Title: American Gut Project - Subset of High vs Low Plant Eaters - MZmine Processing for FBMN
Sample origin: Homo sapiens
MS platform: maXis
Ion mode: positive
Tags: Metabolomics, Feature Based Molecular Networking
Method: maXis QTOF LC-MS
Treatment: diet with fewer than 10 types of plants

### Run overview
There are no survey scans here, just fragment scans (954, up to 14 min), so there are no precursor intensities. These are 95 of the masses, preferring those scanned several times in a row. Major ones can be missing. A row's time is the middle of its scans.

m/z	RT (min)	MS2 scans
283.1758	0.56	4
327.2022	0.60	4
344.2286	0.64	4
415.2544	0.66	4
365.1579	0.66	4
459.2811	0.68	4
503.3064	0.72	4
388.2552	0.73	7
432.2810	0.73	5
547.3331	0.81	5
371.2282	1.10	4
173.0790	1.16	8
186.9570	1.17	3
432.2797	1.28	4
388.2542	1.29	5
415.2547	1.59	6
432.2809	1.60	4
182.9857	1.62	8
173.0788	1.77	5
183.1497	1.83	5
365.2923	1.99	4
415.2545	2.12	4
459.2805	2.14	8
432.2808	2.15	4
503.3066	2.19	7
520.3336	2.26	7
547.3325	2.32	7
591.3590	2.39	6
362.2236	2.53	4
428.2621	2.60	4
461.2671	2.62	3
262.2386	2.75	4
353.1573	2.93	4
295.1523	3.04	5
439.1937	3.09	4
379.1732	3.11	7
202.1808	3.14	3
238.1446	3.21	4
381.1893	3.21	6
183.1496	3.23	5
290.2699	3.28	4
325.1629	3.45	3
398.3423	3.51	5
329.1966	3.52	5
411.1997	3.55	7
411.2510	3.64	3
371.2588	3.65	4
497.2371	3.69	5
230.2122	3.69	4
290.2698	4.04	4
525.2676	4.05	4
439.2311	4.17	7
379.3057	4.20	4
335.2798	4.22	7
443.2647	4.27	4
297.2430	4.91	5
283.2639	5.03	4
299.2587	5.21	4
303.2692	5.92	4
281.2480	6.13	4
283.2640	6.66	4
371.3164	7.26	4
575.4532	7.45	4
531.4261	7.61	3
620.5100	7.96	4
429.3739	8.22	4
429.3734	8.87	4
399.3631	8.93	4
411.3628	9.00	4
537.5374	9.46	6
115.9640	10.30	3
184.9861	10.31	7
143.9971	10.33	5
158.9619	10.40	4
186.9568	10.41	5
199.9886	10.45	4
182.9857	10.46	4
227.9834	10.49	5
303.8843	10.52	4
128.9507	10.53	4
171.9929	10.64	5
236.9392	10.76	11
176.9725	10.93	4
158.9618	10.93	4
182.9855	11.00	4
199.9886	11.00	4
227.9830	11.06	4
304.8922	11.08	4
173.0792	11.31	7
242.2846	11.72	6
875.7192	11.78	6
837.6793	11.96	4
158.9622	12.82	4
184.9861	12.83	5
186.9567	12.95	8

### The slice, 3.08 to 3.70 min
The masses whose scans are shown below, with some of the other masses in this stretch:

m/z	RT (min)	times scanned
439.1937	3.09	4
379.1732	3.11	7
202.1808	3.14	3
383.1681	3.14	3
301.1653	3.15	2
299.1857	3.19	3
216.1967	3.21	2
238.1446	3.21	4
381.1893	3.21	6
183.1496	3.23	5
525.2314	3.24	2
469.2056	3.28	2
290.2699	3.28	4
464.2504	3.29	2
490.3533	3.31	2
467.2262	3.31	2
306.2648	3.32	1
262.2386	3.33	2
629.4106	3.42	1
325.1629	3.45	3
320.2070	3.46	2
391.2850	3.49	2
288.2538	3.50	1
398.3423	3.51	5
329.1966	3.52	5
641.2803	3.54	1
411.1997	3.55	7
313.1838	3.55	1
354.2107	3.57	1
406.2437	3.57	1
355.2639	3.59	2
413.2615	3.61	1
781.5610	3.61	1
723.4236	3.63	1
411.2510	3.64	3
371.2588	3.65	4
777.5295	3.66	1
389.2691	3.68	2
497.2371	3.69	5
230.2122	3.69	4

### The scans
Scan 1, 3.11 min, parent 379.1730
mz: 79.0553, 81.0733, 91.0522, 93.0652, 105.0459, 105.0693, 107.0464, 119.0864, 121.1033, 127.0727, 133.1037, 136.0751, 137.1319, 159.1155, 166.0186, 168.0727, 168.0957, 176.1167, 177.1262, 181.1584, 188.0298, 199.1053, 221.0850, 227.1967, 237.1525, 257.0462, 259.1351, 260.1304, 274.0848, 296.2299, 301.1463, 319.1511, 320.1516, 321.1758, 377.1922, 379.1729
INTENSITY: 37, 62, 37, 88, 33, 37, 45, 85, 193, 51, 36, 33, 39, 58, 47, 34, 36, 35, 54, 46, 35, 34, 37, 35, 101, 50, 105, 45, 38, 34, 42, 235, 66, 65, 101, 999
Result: Ion formula probably C18H28NaO7+.

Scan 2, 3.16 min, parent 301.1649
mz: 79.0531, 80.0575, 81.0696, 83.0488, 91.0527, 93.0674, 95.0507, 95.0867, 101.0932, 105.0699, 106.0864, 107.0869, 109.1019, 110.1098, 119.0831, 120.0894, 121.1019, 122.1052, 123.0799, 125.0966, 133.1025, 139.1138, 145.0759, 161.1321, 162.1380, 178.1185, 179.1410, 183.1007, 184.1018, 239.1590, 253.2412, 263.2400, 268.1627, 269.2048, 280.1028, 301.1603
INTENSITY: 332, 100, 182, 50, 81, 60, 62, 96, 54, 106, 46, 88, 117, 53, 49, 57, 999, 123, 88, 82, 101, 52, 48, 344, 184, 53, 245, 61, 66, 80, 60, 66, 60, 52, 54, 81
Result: The ion is C15H25O6+. A better scan would help confirm this.
Assigned peaks:
- 183.1007 C10H15O3+ (loss of C5H10O3)
- 161.1321 C12H17+ (loss of C3H8O6)
- 125.0966 C8H13O+ (loss of C7H12O5)
- 123.0799 C8H11O+ (loss of C7H14O5)
- 121.1019 C9H13+ (loss of C6H12O6)
- 109.1019 C8H13+ (loss of C7H12O6)
- 105.0699 C8H9+ (loss of C7H16O6)
- 83.0488 C5H7O+
- 81.0696 C6H9+

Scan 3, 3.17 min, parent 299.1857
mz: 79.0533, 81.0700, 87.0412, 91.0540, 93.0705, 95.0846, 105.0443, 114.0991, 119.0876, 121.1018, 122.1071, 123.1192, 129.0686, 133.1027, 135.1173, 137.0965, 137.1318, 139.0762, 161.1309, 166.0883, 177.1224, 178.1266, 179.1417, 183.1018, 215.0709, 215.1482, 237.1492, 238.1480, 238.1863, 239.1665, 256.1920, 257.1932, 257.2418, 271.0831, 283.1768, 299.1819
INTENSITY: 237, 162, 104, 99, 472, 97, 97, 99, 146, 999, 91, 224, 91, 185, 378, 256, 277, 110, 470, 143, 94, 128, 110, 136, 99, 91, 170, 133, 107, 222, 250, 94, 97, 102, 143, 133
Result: Ion formula probably C16H27O5+.
Assigned peaks:
- 299.1819 C16H27O5+ (precursor)
- 183.1018 C10H15O3+ (loss of C6H12O2)
- 137.1318 C10H17+ (loss of C6H10O5)
- 137.0965 C9H13O+ (loss of C7H14O4)
- 135.1173 C10H15+ (loss of C6H12O5)
- 121.1018 C9H13+ (loss of C7H14O5)
- 95.0846 C7H11+
- 93.0705 C7H9+
- 91.0540 C7H7+
- 81.0700 C6H9+
- 79.0533 C6H7+

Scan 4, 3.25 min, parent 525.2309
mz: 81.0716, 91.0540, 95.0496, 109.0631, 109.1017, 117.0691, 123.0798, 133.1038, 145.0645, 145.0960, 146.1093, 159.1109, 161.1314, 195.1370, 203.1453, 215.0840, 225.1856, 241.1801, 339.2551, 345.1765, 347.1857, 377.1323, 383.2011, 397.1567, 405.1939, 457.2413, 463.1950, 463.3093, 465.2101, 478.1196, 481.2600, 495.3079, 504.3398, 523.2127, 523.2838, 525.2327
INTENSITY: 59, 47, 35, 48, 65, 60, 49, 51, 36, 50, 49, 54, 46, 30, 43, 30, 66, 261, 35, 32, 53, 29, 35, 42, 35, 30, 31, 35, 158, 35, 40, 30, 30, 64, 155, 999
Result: Ion formula probably C24H38NaO11+.

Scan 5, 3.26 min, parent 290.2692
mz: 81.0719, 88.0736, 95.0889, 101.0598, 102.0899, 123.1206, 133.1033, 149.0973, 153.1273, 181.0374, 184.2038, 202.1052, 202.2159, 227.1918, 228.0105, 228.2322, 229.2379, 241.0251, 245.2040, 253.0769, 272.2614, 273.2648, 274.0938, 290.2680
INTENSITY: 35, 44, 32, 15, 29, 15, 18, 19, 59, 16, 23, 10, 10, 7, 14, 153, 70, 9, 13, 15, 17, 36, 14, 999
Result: Ion C16H36NO3+, likely [M+H]+ of C16H35NO3; structure open.

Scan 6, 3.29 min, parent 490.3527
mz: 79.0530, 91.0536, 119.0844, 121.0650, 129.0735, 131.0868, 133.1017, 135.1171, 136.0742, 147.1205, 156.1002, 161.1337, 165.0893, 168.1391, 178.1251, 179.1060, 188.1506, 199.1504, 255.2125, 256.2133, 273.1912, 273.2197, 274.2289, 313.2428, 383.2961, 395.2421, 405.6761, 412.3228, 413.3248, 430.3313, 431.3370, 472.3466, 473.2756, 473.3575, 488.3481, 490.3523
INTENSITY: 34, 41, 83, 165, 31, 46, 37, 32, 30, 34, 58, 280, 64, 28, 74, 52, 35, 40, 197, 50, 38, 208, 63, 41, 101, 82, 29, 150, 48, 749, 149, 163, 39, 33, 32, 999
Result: The ion is C29H48NO5+. A better scan would help confirm this.

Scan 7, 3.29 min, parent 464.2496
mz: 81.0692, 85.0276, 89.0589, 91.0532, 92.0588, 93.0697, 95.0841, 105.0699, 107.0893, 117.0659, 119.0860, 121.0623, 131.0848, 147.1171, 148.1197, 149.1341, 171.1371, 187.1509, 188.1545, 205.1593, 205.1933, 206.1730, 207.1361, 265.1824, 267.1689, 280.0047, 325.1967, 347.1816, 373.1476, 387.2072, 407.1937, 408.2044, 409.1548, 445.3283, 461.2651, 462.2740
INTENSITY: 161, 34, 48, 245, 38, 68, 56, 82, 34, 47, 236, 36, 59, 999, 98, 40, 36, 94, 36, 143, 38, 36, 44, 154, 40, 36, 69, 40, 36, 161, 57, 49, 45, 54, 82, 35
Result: Ion formula probably C21H38NO10+.
Assigned peaks:
- 265.1824 C19H23N+•
- 205.1593 C14H21O+
- 147.1171 C11H15+
- 131.0848 C10H11+
- 119.0860 C9H11+
- 105.0699 C8H9+
- 93.0697 C7H9+
- 91.0532 C7H7+
- 89.0589 C4H9O2+
- 81.0692 C6H9+

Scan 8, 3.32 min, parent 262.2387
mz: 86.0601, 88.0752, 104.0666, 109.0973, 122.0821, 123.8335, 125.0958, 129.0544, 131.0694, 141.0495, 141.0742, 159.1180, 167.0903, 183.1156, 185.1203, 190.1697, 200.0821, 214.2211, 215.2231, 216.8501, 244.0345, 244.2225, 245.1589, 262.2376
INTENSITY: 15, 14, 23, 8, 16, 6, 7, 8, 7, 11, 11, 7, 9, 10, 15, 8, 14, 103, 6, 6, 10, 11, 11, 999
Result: Ion formula probably C14H32NO3+. A better scan would help confirm this.

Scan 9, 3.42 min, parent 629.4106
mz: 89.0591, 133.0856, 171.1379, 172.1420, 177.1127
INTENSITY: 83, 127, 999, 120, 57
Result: Tentatively CCCCCCCC(=O)OCCOCCOCCOCCOCCOCCOCCOCCOCCOCCOCCO (C30H60O13, [M+H]+). Likely class: Fatty Acyls.
Assigned peaks:
- 177.1127 C8H17O4+
- 171.1379 C10H19O2+
- 133.0856 C6H13O3+
- 89.0591 C4H9O2+
Structure candidates for C30H60O13 [M+H]+, most likely first:
- 68% CCCCCCCC(=O)OCCOCCOCCOCCOCCOCCOCCOCCOCCOCCOCCO
- 7% CCCCC(CC)C(=O)OCCOCCOCCOCCOCCOCCOCCOCCOCCOCCOCCO
- 25% other

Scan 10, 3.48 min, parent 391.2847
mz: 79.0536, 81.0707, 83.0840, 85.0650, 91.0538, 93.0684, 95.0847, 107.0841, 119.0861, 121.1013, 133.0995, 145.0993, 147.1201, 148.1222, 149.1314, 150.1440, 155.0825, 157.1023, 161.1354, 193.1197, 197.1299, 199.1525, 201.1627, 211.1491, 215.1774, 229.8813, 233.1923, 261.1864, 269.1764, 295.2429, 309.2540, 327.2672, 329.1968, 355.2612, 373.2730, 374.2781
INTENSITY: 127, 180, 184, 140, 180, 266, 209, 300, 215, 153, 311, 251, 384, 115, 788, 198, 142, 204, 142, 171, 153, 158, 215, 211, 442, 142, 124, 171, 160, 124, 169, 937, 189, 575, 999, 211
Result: The ion is C24H39O4+. A better scan would help confirm this.

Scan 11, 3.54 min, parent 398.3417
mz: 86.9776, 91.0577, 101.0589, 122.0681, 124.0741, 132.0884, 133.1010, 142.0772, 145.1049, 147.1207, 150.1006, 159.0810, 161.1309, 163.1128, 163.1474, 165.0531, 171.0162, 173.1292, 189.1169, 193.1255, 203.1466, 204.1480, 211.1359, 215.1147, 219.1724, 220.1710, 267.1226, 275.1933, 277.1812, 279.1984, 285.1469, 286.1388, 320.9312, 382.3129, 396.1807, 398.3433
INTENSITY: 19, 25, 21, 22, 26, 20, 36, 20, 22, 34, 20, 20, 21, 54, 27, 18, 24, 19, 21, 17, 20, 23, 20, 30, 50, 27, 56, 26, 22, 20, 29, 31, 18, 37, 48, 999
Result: Ion formula probably C27H44NO+. A better scan would help confirm this.

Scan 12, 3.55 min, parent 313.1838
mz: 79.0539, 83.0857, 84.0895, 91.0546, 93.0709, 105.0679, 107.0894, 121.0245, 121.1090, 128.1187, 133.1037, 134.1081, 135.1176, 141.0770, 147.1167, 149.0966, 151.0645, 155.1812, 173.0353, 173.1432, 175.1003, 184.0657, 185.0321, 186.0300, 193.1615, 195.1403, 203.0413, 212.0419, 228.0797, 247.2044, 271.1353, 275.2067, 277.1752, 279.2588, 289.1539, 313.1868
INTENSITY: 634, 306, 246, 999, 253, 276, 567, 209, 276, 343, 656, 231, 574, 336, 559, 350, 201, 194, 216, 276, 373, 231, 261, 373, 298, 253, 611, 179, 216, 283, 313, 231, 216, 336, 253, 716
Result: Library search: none. Candidate ion formulas, none certain: C17H29O3S+, score 0.09. Neutral losses: C3H6 to 271.1353. Low-mass fragments fit 147.1167 C11H15+, 91.0546 C7H7+, 83.0857 C6H11+, 79.0539 C6H7+. Commonly read as 91.0546 (benzyl or tropylium), though other structures fit.

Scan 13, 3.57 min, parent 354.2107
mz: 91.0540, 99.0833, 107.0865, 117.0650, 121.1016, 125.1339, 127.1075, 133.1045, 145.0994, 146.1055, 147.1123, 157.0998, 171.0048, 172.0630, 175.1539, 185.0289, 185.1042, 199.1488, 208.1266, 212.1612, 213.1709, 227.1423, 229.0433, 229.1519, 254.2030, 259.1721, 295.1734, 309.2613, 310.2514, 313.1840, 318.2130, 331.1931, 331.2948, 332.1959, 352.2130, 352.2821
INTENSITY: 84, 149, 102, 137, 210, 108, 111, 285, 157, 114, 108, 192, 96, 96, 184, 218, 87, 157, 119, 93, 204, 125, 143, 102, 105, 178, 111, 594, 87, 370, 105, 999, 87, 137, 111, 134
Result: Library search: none. Formula: undetermined. Low-mass fragments fit 147.1123 C6H15N2O2+, 121.1016 C9H13+, 91.0540 C7H7+.

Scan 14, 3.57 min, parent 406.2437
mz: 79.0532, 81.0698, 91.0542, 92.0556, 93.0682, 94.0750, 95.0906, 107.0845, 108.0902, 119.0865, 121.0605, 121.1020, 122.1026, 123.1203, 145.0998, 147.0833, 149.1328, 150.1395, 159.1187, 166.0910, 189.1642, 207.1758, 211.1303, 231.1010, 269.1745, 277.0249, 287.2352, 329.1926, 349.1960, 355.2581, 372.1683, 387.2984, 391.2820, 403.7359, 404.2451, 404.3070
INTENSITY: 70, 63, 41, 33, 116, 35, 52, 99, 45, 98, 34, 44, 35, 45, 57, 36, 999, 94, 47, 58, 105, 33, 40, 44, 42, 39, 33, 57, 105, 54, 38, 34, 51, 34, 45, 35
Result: Ion formula probably C19H36NO8+.
Assigned peaks:
- 269.1745 C15H25O4+ (loss of C4H11NO4)
- 189.1642 C14H21+
- 149.1328 C11H17+
- 121.1020 C9H13+
- 107.0845 C8H11+
- 91.0542 C7H7+
- 81.0698 C6H9+
- 79.0532 C6H7+

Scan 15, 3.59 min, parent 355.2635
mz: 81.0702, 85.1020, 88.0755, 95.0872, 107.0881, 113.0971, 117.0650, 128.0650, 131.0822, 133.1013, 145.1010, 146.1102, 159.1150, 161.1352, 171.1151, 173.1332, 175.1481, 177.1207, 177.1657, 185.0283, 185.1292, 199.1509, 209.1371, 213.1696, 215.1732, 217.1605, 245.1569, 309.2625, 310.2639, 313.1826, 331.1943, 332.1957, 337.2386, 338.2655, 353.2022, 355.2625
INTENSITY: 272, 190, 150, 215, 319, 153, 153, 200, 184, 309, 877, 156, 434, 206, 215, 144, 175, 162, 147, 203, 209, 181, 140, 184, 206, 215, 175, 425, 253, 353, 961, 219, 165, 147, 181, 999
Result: The ion is C24H35O2+. Some main peaks are unassigned, so the spectrum may be mixed.

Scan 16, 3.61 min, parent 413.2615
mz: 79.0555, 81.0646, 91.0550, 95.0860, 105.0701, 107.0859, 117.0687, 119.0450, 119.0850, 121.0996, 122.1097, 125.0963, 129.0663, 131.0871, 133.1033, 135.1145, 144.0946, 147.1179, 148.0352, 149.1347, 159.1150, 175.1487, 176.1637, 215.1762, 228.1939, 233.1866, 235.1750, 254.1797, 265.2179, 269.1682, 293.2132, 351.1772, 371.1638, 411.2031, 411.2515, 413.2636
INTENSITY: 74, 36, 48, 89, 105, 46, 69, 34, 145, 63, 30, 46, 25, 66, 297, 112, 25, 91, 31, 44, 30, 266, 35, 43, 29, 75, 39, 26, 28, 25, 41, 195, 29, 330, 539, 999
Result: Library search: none. Formula: undetermined. Low-mass fragments fit 125.0963 C8H13O+, 119.0850 C9H11+, 107.0859 C8H11+, 105.0701 C8H9+.

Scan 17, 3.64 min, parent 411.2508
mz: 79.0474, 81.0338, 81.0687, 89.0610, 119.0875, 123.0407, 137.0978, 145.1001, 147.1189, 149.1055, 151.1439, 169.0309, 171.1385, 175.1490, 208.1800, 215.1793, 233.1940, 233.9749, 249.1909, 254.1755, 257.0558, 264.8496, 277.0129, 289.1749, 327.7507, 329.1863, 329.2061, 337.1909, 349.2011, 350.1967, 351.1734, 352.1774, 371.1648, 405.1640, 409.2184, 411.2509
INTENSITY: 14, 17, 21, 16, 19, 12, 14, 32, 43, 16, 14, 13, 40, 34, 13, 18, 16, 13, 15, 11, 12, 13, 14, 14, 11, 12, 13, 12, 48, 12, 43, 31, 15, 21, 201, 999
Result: Ion formula probably C24H36NaO4+. A better scan would help confirm this.

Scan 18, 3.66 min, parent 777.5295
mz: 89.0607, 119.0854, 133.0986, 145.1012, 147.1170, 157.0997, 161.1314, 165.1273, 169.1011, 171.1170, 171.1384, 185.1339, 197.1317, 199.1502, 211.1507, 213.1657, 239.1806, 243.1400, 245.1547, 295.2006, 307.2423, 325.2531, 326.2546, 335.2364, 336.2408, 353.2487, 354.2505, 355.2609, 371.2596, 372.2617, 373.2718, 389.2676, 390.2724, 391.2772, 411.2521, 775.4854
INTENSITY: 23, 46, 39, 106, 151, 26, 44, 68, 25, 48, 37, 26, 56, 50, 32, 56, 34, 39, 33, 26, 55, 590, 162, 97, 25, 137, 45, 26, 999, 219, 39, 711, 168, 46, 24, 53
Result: The ion is C48H73O8+.

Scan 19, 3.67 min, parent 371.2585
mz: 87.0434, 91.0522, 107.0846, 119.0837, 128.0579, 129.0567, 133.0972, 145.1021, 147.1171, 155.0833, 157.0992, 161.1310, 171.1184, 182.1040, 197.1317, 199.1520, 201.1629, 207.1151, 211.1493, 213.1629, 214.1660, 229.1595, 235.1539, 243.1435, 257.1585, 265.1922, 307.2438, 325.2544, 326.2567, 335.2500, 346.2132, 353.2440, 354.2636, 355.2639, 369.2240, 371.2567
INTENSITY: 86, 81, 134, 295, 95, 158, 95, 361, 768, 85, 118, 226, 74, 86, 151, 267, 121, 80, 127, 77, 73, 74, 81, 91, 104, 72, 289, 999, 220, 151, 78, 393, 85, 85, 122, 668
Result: The ion is C24H35O3+. A better scan would help confirm this.

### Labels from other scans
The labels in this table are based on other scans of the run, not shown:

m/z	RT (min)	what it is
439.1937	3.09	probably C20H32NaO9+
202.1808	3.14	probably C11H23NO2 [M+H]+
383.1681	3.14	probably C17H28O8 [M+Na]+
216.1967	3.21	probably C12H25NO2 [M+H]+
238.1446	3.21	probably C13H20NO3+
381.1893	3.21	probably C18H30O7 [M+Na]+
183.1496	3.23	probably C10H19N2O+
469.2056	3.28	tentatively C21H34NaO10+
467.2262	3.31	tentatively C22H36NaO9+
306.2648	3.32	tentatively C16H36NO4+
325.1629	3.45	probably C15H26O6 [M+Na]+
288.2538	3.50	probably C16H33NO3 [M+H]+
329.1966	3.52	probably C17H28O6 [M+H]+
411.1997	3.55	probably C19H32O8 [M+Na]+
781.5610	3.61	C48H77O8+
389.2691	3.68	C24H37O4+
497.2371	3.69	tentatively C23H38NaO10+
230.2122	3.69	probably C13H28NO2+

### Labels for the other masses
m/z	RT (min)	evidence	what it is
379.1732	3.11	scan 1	tentatively C18H28NaO7+
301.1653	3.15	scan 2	probably C15H25O6+
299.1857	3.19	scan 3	tentatively C16H27O5+
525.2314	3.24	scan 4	tentatively C24H38NaO11+
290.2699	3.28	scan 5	probably C16H35NO3 [M+H]+
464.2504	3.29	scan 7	tentatively C21H38NO10+
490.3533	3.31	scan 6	probably C29H48NO5+
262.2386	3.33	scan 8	tentatively C14H32NO3+
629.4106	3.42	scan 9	tentatively CCCCCCCC(=O)OCCOCCOCCOCCOCCOCCOCCOCCOCCOCCOCCO, C30H60O13 [M+H]+, usually a lab contaminant
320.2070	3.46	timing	probably [M+NH4]+ of the molecule that gives 325.1629 (C15H26O6)
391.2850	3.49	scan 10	probably C24H39O4+
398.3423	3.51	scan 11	tentatively C27H44NO+
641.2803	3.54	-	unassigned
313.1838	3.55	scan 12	unassigned
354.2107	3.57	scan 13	unassigned
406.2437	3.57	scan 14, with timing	probably [M+NH4]+ of the molecule that gives 411.1997 (C19H32O8)
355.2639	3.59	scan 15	probably C24H35O2+ (the spectrum may be mixed)
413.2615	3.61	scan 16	unassigned
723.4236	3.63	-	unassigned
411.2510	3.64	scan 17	tentatively C24H36NaO4+
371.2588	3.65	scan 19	probably C24H35O3+
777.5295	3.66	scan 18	probably C48H73O8+

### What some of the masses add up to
- At 3.45 min, 2 masses probably come from one molecule, C15H26O6: 325.1629 [M+Na]+ and 320.2070 [M+NH4]+.
- At 3.55 min, 2 masses probably come from one molecule, C19H32O8: 411.1997 [M+Na]+ and 406.2437 [M+NH4]+.